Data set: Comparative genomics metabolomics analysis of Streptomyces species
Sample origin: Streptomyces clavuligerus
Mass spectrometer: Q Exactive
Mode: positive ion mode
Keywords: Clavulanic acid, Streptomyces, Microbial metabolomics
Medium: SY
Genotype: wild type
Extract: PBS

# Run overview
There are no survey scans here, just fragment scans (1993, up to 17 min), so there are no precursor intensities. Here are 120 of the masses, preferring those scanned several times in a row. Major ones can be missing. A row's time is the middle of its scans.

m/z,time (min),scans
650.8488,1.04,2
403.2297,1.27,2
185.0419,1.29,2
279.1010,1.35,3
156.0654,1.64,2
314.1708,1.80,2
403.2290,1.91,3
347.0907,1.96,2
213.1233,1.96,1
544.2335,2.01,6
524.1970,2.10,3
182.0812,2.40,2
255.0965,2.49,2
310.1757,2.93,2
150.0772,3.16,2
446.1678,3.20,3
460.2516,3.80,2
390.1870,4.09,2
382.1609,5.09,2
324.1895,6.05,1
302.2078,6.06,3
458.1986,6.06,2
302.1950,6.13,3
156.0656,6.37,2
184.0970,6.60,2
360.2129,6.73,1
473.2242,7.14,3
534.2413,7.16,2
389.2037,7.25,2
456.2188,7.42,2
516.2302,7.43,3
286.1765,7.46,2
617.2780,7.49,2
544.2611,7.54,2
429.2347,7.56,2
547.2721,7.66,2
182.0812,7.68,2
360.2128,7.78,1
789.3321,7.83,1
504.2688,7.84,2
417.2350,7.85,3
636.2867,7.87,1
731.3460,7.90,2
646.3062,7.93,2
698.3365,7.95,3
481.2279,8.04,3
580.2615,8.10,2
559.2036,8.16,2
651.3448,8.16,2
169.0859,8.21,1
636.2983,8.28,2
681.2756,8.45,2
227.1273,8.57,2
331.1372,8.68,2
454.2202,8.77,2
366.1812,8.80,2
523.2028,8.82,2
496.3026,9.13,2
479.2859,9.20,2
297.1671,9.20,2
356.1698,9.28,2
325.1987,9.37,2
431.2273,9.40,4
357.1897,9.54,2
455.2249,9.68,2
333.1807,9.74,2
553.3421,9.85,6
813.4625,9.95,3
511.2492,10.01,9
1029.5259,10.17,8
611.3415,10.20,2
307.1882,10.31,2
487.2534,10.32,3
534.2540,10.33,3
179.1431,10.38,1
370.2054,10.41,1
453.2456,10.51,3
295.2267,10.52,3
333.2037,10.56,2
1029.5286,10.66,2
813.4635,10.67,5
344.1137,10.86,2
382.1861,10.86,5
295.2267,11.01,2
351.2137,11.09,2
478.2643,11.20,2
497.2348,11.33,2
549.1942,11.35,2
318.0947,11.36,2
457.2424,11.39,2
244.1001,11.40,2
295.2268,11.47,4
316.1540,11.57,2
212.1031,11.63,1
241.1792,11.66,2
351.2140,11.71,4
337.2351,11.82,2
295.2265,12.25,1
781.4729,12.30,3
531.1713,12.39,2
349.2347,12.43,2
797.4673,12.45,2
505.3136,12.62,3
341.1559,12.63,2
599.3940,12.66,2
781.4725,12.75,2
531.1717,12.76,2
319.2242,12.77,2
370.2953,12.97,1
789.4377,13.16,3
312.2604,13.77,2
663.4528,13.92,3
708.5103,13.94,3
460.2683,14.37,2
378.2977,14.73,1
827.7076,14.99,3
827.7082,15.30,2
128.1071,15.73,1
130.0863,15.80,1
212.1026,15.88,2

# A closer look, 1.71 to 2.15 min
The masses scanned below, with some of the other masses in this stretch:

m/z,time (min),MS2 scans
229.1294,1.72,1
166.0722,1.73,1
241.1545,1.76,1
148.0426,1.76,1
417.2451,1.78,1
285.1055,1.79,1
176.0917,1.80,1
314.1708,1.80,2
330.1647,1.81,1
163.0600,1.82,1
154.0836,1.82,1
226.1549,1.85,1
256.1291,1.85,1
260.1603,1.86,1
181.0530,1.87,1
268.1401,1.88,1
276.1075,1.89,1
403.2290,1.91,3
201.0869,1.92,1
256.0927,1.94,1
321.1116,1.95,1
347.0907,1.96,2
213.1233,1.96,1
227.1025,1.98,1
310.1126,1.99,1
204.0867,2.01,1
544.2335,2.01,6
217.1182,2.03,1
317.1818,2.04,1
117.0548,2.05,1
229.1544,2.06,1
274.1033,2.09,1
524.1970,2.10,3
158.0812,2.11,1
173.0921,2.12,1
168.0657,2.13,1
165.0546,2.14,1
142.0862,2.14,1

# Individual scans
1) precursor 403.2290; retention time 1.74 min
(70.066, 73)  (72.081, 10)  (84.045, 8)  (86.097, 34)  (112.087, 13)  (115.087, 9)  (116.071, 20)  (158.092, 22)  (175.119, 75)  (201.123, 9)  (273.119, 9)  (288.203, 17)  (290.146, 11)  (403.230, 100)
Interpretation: Tentatively aspartylleucylarginine, CC(C)CC(NC(=O)C(N)CC(=O)O)C(=O)NC(CCCN=C(N)N)C(=O)O or a related isomer (C16H30N6O6, [M+H]+). Confidence 0.52. Class: Polypeptides.
Ranked candidates for C16H30N6O6 [M+H]+: aspartylleucylarginine, CC(C)CC(NC(=O)C(N)CC(=O)O)C(=O)NC(CCCN=C(N)N)C(=O)O 0.29; Asp-Ile-Arg, CCC(C)C(NC(=O)C(N)CC(=O)O)C(=O)NC(CCCN=C(N)N)C(=O)O 0.10; none of these 0.61
Annotated peaks: 70.066 = C4H8N+; 72.081 = C4H10N+; 84.045 = C4H6NO+; 86.097 = C5H12N+; 112.087 = C5H10N3+; 115.087 = C5H11N2O+; 116.071 = C5H10NO2+; 158.092 = C6H12N3O2+; 175.119 = C6H15N4O2+; 201.123 = C9H17N2O3+; 288.203 = C12H26N5O3+ (loss of C4H5NO3); 290.146 = C10H20N5O5+ (loss of C6H11NO); 403.230 = C16H31N6O6+ (precursor)

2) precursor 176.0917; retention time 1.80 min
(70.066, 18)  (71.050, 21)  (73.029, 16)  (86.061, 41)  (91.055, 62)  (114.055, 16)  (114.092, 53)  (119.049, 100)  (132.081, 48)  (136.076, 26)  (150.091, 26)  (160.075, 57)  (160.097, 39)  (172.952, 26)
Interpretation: Ion C7H14NO4+, likely [M+H]+ of C7H13NO4; structure open. Some main peaks are unassigned, so the spectrum may be mixed.

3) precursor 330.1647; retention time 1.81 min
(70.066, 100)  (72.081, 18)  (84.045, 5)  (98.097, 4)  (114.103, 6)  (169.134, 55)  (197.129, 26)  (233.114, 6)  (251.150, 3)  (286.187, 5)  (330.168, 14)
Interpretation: [M+H]+ of C14H23N3O6; probably Pro-Val-Asp, CC(C)C(NC(=O)C1CCCN1)C(=O)NC(CC(=O)O)C(=O)O or a near isomer. Confidence 0.72.
Annotated peaks: 70.066 = C4H8N+; 72.081 = C4H10N+; 84.045 = C4H6NO+; 114.103 = C5H12N3+; 169.134 = C9H17N2O+ (loss of C5H7NO5); 197.129 = C10H17N2O2+ (loss of C4H7NO4); 233.114 = C9H17N2O5+ (loss of C5H7NO); 330.168 = C14H24N3O6+ (precursor)

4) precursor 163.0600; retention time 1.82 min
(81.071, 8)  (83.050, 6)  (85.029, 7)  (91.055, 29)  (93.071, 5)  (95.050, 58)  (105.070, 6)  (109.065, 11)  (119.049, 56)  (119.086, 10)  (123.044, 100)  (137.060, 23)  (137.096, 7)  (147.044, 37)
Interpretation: Ion formula probably C6H11O5+. A better scan would help confirm this. Some main peaks are unassigned, so the spectrum may be mixed.

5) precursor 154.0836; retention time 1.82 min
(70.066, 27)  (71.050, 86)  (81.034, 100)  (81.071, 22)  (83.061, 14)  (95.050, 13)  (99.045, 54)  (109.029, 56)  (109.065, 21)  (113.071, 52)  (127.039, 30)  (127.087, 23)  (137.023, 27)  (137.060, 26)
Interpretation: Tentatively Leucine, CC(C)CC(N)C(=O)O or a related isomer (C6H13NO2, [M+Na]+). Confidence 0.56. Class: Carboxylic acids and derivatives. This ion alone may not settle the call.
Annotated peaks: 70.066 = C4H8N+ (loss of C2H5NaO2); 71.050 = C4H7O+ (loss of C2H6NNaO); 81.034 = C5H5O+; 81.071 = C6H9+; 95.050 = C6H7O+; 99.045 = C5H7O2+

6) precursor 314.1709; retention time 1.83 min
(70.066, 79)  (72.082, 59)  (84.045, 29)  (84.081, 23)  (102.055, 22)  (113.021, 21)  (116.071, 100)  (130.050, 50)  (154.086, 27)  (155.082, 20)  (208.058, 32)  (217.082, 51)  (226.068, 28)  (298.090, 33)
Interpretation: Ion formula probably C14H24N3O5+. Confidence 0.63.
Ranked candidates for C14H23N3O5 [M+H]+: Pro-Thr-Pro, CC(O)C(NC(=O)C1CCCN1)C(=O)N1CCCC1C(=O)O 0.22; none of these 0.78
Annotated peaks: 70.066 = C4H8N+; 72.082 = C4H10N+; 84.045 = C4H6NO+; 84.081 = C5H10N+; 102.055 = C4H8NO2+; 116.071 = C5H10NO2+ (loss of C9H14N2O3); 130.050 = C5H8NO3+ (loss of C9H16N2O2); 154.086 = C8H12NO2+ (loss of C6H12N2O3); 155.082 = C7H11N2O2+ (loss of C7H13NO3); 217.082 = C8H13N2O5+ (loss of C6H11N)

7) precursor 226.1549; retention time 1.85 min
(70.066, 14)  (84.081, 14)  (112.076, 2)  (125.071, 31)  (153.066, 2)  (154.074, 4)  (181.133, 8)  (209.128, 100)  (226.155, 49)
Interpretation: Ion C11H20N3O2+, likely [M+H]+ of C11H19N3O2; structure open. Confidence 0.83. Class: Carboxylic acids and derivatives.
Annotated peaks: 70.066 = C4H8N+ (loss of C7H12N2O2); 84.081 = C5H10N+ (loss of C6H10N2O2); 125.071 = C6H9N2O+ (loss of C5H11NO); 181.133 = C10H17N2O+ (loss of CH3NO); 209.128 = C11H17N2O2+ (loss of NH3); 226.155 = C11H20N3O2+ (precursor)

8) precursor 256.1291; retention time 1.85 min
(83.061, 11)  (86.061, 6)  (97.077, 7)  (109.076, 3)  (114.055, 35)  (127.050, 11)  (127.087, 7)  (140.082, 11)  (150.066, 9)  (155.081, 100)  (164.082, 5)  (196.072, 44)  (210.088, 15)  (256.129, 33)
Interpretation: Formula C11H17N3O4 ([M+H]+), rings plus double bonds: 5. No structure assigned.
Annotated peaks: 83.061 = C4H7N2+ (loss of C7H11NO4); 86.061 = C4H8NO+ (loss of C7H10N2O3); 97.077 = C5H9N2+ (loss of C6H9NO4); 114.055 = C5H8NO2+ (loss of C6H10N2O2); 127.050 = C5H7N2O2+ (loss of C6H11NO2); 127.087 = C6H11N2O+ (loss of C5H7NO3); 140.082 = C6H10N3O+ (loss of C5H8O3); 150.066 = C7H8N3O+ (loss of C4H10O3); 155.081 = C7H11N2O2+ (loss of C4H7NO2); 164.082 = C8H10N3O+ (loss of C3H8O3); 196.072 = C8H10N3O3+ (loss of C3H8O); 210.088 = C9H12N3O3+ (loss of C2H6O); 256.129 = C11H18N3O4+ (precursor)

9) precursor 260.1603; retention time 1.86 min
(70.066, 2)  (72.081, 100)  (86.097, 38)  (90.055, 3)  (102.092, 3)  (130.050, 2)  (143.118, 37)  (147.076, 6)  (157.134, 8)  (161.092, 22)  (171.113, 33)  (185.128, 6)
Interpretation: Tentatively Val-Ala-Ala, CC(NC(=O)C(C)NC(=O)C(N)C(C)C)C(=O)O or a related isomer (C11H21N3O4, [M+H]+). Confidence 0.68. Class: Polypeptides.
Annotated peaks: 72.081 = C4H10N+ (loss of C7H12N2O4); 86.097 = C5H12N+ (loss of C6H10N2O4); 143.118 = C7H15N2O+ (loss of C4H7NO3); 147.076 = C5H11N2O3+ (loss of C6H11NO); 157.134 = C8H17N2O+ (loss of C3H5NO3); 161.092 = C6H13N2O3+ (loss of C5H9NO); 171.113 = C8H15N2O2+ (loss of C3H7NO2); 185.128 = C9H17N2O2+ (loss of C2H5NO2)

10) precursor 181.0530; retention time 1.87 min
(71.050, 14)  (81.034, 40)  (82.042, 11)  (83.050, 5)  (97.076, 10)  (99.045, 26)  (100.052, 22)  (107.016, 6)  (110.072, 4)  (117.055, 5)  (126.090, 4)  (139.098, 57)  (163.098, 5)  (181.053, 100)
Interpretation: Ion formula probably C6H13O4S+. This spectrum alone may not be enough to confirm it. Confidence 0.79.
Ranked candidates for C6H14O5S [M+H-H2O]+: C[S+]([O-])CC(O)C(O)C(O)CO (in silico) 0.12; none of these 0.88
Annotated peaks: 71.050 = C4H7O+ (loss of C2H6O3S); 81.034 = C5H5O+; 83.050 = C5H7O+; 99.045 = C5H7O2+; 107.016 = C3H7O2S+ (loss of C3H6O2); 117.055 = C5H9O3+ (loss of CH4OS); 181.053 = C6H13O4S+ (precursor)

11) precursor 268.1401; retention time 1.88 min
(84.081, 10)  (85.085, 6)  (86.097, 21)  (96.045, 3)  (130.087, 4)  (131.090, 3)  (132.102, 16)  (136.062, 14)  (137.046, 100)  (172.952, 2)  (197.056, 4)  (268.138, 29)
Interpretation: Ion C11H18N5O3+, likely [M+H]+ of C11H17N5O3; structure open. Confidence 0.88. Class: Carboxylic acids and derivatives.
Annotated peaks: 84.081 = C5H10N+ (loss of C6H8N4O3); 86.097 = C5H12N+ (loss of C6H6N4O3); 132.102 = C6H14NO2+ (loss of C5H4N4O); 136.062 = C5H6N5+ (loss of C6H12O3); 137.046 = C5H5N4O+ (loss of C6H13NO2)

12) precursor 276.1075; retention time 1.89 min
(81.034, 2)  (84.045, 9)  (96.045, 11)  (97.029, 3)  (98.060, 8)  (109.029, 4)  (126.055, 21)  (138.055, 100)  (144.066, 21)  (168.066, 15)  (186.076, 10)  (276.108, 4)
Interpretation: The ion is C11H18NO7+. Confidence 1.00. Class: Organooxygen compounds.
Annotated peaks: 84.045 = C4H6NO+ (loss of C7H12O6); 96.045 = C5H6NO+ (loss of C6H12O6); 98.060 = C5H8NO+ (loss of C6H10O6); 126.055 = C6H8NO2+ (loss of C5H10O5); 138.055 = C7H8NO2+ (loss of C4H10O5); 144.066 = C6H10NO3+ (loss of C5H8O4); 168.066 = C8H10NO3+ (loss of C3H8O4); 186.076 = C8H12NO4+ (loss of C3H6O3); 276.108 = C11H18NO7+ (precursor)

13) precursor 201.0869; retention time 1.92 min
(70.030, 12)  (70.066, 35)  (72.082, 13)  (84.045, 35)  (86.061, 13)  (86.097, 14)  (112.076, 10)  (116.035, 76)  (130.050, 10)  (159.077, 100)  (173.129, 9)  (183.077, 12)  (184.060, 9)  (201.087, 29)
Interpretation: The ion is C8H13N2O4+. Possibly formed in the source. Confidence 0.99.
Annotated peaks: 70.030 = C3H4NO+ (loss of C5H9NO3); 70.066 = C4H8N+ (loss of C4H5NO4); 72.082 = C4H10N+ (loss of C4H3NO4); 84.045 = C4H6NO+ (loss of C4H7NO3); 86.061 = C4H8NO+ (loss of C4H5NO3); 86.097 = C5H12N+ (loss of C3HNO4); 112.076 = C6H10NO+ (loss of C2H3NO3); 116.035 = C4H6NO3+ (loss of C4H7NO); 130.050 = C5H8NO3+ (loss of C3H5NO); 159.077 = C6H11N2O3+ (loss of C2H2O); 183.077 = C8H11N2O3+ (loss of H2O); 184.060 = C8H10NO4+ (loss of NH3); 201.087 = C8H13N2O4+ (precursor)

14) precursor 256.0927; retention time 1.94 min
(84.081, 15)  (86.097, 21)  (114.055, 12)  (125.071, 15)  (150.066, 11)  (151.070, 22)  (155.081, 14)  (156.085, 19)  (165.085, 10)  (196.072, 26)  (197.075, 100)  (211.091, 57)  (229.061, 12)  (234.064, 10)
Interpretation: The ion is C10H14N3O5+. A better scan would help confirm this. Some main peaks are unassigned, so the spectrum may be mixed.

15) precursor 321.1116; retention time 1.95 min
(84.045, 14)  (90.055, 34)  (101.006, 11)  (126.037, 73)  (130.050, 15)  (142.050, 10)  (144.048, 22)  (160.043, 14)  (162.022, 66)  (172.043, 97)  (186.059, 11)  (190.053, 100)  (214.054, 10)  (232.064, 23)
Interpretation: Ion C12H21N2O6S+, likely [M+H]+ of C12H20N2O6S; structure open. Confidence 0.83.
Annotated peaks: 84.045 = C4H6NO+; 90.055 = C3H8NO2+; 101.006 = C4H5OS+; 126.037 = C6H8NS+ (loss of C6H13NO6); 130.050 = C5H8NO3+ (loss of C7H13NO3S); 142.050 = C6H8NO3+ (loss of C6H13NO3S); 144.048 = C6H10NOS+ (loss of C6H11NO5); 160.043 = C6H10NO2S+ (loss of C6H11NO4); 162.022 = C5H8NO3S+ (loss of C7H13NO3); 172.043 = C7H10NO2S+ (loss of C5H11NO4); 186.059 = C8H12NO2S+ (loss of C4H9NO4); 190.053 = C7H12NO3S+ (loss of C5H9NO3); 214.054 = C9H12NO3S+ (loss of C3H9NO3); 232.064 = C9H14NO4S+ (loss of C3H7NO2)

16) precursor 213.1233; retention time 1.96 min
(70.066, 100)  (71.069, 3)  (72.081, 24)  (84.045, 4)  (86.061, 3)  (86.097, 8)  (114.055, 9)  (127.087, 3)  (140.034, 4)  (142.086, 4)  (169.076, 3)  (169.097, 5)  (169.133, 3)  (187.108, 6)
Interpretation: Ion C10H17N2O3+, likely [M+H]+ of C10H16N2O3; structure open. Confidence 0.95. Class: Carboxylic acids and derivatives.
Ranked candidates for C10H16N2O3 [M+H]+: Pro-Pro, O=C(O)C1CCCN1C(=O)C1CCCN1 0.45; none of these 0.55
Annotated peaks: 70.066 = C4H8N+ (loss of C6H9NO3); 72.081 = C4H10N+ (loss of C6H7NO3); 86.097 = C5H12N+ (loss of C5H5NO3); 114.055 = C5H8NO2+ (loss of C5H9NO); 140.034 = C6H6NO3+ (loss of C4H11N); 142.086 = C7H12NO2+ (loss of C3H5NO); 169.097 = C8H13N2O2+ (loss of C2H4O); 187.108 = C8H15N2O3+ (loss of C2H2)

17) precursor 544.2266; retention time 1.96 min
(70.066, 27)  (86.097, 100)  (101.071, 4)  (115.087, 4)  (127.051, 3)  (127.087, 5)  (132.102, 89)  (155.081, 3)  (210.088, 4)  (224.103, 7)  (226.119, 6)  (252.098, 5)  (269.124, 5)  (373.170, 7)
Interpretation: By mass alone: 132.102 C6H14NO2+, 86.097 C5H12N+. Often a marker: 86.097 (leucine or isoleucine immonium); isomers are possible. Candidate ion formulas, none certain: C31H34N3O4S+ 0.15. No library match.

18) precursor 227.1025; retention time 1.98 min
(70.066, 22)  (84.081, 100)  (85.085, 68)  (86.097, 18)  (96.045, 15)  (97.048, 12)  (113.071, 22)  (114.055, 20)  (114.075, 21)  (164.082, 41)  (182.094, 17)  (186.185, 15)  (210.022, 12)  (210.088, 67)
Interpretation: The ion is C10H15N2O4+.

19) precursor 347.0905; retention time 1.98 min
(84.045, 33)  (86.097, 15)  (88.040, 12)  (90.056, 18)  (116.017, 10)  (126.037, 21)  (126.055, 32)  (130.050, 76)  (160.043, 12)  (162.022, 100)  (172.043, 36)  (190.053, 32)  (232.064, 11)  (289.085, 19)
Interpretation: Ion formula probably C13H19N2O7S+. Confidence 0.59.
Annotated peaks: 84.045 = C4H6NO+; 86.097 = C5H12N+; 88.040 = C3H6NO2+; 90.056 = C3H8NO2+; 116.017 = C4H6NOS+; 126.037 = C6H8NS+; 126.055 = C6H8NO2+; 130.050 = C5H8NO3+; 160.043 = C6H10NO2S+ (loss of C7H9NO5); 162.022 = C5H8NO3S+ (loss of C8H11NO4); 172.043 = C7H10NO2S+ (loss of C6H9NO5); 190.053 = C7H12NO3S+ (loss of C6H7NO4); 232.064 = C9H14NO4S+ (loss of C4H5NO3); 289.085 = C11H17N2O5S+ (loss of C2H2O2)

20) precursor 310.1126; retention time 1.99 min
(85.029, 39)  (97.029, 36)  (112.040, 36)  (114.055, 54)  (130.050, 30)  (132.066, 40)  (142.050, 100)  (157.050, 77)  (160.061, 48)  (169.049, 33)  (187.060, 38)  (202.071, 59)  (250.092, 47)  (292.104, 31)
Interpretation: Ion C11H20NO9+, likely [M+H]+ of C11H19NO9; structure open. Confidence 0.88.
Annotated peaks: 85.029 = C4H5O2+; 97.029 = C5H5O2+; 112.040 = C5H6NO2+ (loss of C6H14O7); 114.055 = C5H8NO2+ (loss of C6H12O7); 130.050 = C5H8NO3+ (loss of C6H12O6); 132.066 = C5H10NO3+ (loss of C6H10O6); 142.050 = C6H8NO3+ (loss of C5H12O6); 157.050 = C7H9O4+ (loss of C4H11NO5); 160.061 = C6H10NO4+ (loss of C5H10O5); 169.049 = C8H9O4+; 187.060 = C8H11O5+ (loss of C3H9NO4); 202.071 = C8H12NO5+ (loss of C3H8O4); 250.092 = C9H16NO7+ (loss of C2H4O2); 292.104 = C11H18NO8+ (loss of H2O)

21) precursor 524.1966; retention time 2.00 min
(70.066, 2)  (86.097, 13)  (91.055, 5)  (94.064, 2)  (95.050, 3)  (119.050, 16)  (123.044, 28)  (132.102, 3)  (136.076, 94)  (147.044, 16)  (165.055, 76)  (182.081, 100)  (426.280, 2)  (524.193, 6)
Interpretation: Candidate ion formulas, none certain: C21H34NO14+ 0.87. Under C21H34NO14+: assigned product ions: 182.081 C9H12NO3+, 165.055 C9H9O3+, 147.044 C9H7O2+, 123.044 C7H7O2+, 119.050 C8H7O+, 91.055 C7H7+. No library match.

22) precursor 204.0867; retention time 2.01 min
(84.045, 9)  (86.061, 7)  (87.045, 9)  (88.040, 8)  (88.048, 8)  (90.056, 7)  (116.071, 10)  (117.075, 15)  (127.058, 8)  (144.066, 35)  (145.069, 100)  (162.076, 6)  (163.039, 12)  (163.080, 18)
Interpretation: The ion is C8H14NO5+. A better scan would help confirm this. Some main peaks are unassigned, so the spectrum may be mixed.

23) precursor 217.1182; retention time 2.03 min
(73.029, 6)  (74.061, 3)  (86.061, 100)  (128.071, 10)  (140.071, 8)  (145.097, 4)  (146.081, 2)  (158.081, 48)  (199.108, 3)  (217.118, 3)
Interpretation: The ion is C9H17N2O4+. Confidence 1.00. Class: Carboxylic acids and derivatives. Possibly formed in the source.
Annotated peaks: 73.029 = C3H5O2+ (loss of C6H12N2O2); 86.061 = C4H8NO+ (loss of C5H9NO3); 128.071 = C6H10NO2+ (loss of C3H7NO2); 140.071 = C7H10NO2+ (loss of C2H7NO2); 158.081 = C7H12NO3+ (loss of C2H5NO); 217.118 = C9H17N2O4+ (precursor)

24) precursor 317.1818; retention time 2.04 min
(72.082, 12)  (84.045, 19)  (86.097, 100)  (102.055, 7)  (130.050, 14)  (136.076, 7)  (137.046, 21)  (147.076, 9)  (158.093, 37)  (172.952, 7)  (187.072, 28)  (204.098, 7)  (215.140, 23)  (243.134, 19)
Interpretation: Ion C13H25N4O5+, likely [M+H]+ of C13H24N4O5; structure open. Confidence 0.82.
Ranked candidates for C13H24N4O5 [M+H]+: Leu-Gly-Gln, CC(C)CC(N)C(=O)NCC(=O)NC(CCC(N)=O)C(=O)O 0.15; Ile-Gly-Gln, CCC(C)C(N)C(=O)NCC(=O)NC(CCC(N)=O)C(=O)O 0.09; Leu-Gln-Gly, CC(C)CC(N)C(=O)NC(CCC(N)=O)C(=O)NCC(=O)O 0.05; Gly-Ile-Gln, CCC(C)C(NC(=O)CN)C(=O)NC(CCC(N)=O)C(=O)O 0.04; none of these 0.67
Annotated peaks: 72.082 = C4H10N+; 84.045 = C4H6NO+; 86.097 = C5H12N+; 102.055 = C4H8NO2+; 130.050 = C5H8NO3+ (loss of C8H17N3O2); 136.076 = C8H10NO+ (loss of C5H15N3O4); 137.046 = C5H5N4O+; 147.076 = C5H11N2O3+ (loss of C8H14N2O2); 158.093 = C6H12N3O2+ (loss of C7H13NO3); 187.072 = C7H11N2O4+ (loss of C6H14N2O); 204.098 = C7H14N3O4+ (loss of C6H11NO); 215.140 = C10H19N2O3+ (loss of C3H6N2O2); 243.134 = C11H19N2O4+ (loss of C2H6N2O)

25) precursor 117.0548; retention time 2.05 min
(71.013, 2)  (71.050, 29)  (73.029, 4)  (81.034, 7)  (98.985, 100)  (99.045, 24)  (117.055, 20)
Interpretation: Ion C5H9O3+, likely [M+H]+ of C5H8O3; structure open. Some main peaks are unassigned, so the spectrum may be mixed.

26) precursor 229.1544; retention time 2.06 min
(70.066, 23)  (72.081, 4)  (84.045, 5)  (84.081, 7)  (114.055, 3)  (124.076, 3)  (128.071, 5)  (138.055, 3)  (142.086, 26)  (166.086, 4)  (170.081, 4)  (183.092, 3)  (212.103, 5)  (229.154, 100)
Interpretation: [M]+ of C11H21N2O3; best candidate, uncertain: Tmap, CC(C(=O)N1CCCC1C(=O)[O-])[N+](C)(C)C. Confidence 0.67. Class: Carboxylic acids and derivatives.
Ranked candidates for C11H20N2O3 [M]+: Tmap, CC(C(=O)N1CCCC1C(=O)[O-])[N+](C)(C)C 0.67; none of these 0.33
Annotated peaks: 70.066 = C4H8N+ (loss of C7H13NO3); 72.081 = C4H10N+ (loss of C7H11NO3); 84.045 = C4H6NO+ (loss of C7H15NO2); 84.081 = C5H10N+ (loss of C6H11NO3); 114.055 = C5H8NO2+ (loss of C6H13NO); 124.076 = C7H10NO+ (loss of C4H11NO2); 128.071 = C6H10NO2+ (loss of C5H11NO); 142.086 = C7H12NO2+ (loss of C4H9NO); 166.086 = C9H12NO2+; 170.081 = C8H12NO3+ (loss of C3H9N); 229.154 = C11H21N2O3+ (precursor)

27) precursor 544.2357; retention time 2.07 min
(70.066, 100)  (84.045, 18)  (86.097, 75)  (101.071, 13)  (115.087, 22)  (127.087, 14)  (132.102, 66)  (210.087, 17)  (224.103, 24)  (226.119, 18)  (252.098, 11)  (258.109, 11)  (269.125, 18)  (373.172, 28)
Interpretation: By mass alone: 132.102 C6H14NO2+, 127.087 C6H11N2O+, 115.087 C5H11N2O+, 101.071 C4H9N2O+, 86.097 C5H12N+, 84.045 C4H6NO+. Often a marker: 86.097 (leucine or isoleucine immonium), 84.045 (glutamate or glutamine fragment); isomers are possible. Formula: undetermined. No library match.

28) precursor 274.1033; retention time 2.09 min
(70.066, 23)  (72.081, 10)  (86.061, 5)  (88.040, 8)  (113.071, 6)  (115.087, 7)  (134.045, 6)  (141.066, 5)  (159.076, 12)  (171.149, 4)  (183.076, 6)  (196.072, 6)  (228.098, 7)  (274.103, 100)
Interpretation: Ion formula probably C10H16N3O6+. Confidence 0.81.
Annotated peaks: 70.066 = C4H8N+; 72.081 = C4H10N+; 86.061 = C4H8NO+ (loss of C6H8N2O5); 88.040 = C3H6NO2+ (loss of C7H10N2O4); 113.071 = C5H9N2O+ (loss of C5H7NO5); 115.087 = C5H11N2O+ (loss of C5H5NO5); 134.045 = C4H8NO4+ (loss of C6H8N2O2); 141.066 = C6H9N2O2+ (loss of C4H7NO4); 159.076 = C6H11N2O3+ (loss of C4H5NO3); 183.076 = C8H11N2O3+ (loss of C2H5NO3); 196.072 = C8H10N3O3+ (loss of C2H6O3); 228.098 = C9H14N3O4+ (loss of CH2O2); 274.103 = C10H16N3O6+ (precursor)

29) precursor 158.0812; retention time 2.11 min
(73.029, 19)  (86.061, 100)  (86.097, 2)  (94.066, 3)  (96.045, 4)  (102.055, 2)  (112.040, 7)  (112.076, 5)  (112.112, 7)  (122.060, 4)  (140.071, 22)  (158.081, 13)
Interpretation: The ion is C7H12NO3+. Confidence 1.00.
Annotated peaks: 73.029 = C3H5O2+ (loss of C4H7NO); 86.061 = C4H8NO+ (loss of C3H4O2); 112.040 = C5H6NO2+ (loss of C2H6O); 112.076 = C6H10NO+ (loss of CH2O2); 122.060 = C7H8NO+ (loss of 2 H2O); 140.071 = C7H10NO2+ (loss of H2O); 158.081 = C7H12NO3+ (precursor)

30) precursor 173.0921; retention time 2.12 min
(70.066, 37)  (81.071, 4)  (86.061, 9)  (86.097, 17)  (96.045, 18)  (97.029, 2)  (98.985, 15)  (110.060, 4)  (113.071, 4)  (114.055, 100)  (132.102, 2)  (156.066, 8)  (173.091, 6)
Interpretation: The ion is C7H13N2O3+. Possibly formed in the source. Confidence 0.99.
Annotated peaks: 70.066 = C4H8N+ (loss of C3H5NO3); 81.071 = C6H9+ (loss of CH4N2O3); 86.061 = C4H8NO+ (loss of C3H5NO2); 86.097 = C5H12N+ (loss of C2HNO3); 96.045 = C5H6NO+ (loss of C2H7NO2); 114.055 = C5H8NO2+ (loss of C2H5NO); 156.066 = C7H10NO3+ (loss of NH3); 173.091 = C7H13N2O3+ (precursor)

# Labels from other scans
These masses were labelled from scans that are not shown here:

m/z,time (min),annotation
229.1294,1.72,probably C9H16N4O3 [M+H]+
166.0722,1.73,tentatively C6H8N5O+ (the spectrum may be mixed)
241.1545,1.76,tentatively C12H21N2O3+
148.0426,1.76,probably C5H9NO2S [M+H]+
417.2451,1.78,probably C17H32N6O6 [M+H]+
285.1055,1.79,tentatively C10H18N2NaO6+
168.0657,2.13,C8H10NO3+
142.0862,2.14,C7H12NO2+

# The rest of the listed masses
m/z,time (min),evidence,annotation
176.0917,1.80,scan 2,probably C7H13NO4 [M+H]+ (the spectrum may be mixed)
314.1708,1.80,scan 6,tentatively C14H24N3O5+
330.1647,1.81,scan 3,"likely Pro-Val-Asp or an isomer, C14H23N3O6 [M+H]+"
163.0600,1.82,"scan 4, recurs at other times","tentatively C6H11O5+ (the spectrum may be mixed) (perhaps background, or a peak's tail)"
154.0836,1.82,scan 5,"tentatively Leucine or an isomer, C6H13NO2 [M+Na]+"
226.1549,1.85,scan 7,probably C11H19N3O2 [M+H]+
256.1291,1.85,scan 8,probably C11H17N3O4 [M+H]+
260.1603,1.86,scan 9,"tentatively Val-Ala-Ala or an isomer, C11H21N3O4 [M+H]+"
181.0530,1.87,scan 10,tentatively C6H13O4S+
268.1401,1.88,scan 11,probably C11H17N5O3 [M+H]+
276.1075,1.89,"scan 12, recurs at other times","C11H18NO7+ (perhaps background, or a peak's tail)"
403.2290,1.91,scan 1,"tentatively aspartylleucylarginine or an isomer, C16H30N6O6 [M+H]+"
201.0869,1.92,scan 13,C8H13N2O4+
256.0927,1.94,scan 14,probably C10H14N3O5+ (the spectrum may be mixed)
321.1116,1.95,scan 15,probably C12H20N2O6S [M+H]+
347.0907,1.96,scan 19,tentatively C13H19N2O7S+
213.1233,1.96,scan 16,probably C10H16N2O3 [M+H]+
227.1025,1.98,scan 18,probably C10H15N2O4+
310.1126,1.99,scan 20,probably C11H19NO9 [M+H]+
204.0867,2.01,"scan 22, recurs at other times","probably C8H14NO5+ (the spectrum may be mixed) (perhaps background, or a peak's tail)"
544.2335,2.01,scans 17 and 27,unassigned
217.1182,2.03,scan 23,C9H17N2O4+
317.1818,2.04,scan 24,probably C13H24N4O5 [M+H]+
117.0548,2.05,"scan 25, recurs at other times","probably C5H8O3 [M+H]+ (the spectrum may be mixed) (perhaps background, or a peak's tail)"
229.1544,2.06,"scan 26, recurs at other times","tentatively Tmap, C11H21N2O3 [M]+ (perhaps background, or a peak's tail)"
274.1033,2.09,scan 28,tentatively C10H16N3O6+
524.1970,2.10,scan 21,unassigned
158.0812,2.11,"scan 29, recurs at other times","C7H12NO3+ (perhaps background, or a peak's tail)"
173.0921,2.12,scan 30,C7H13N2O3+
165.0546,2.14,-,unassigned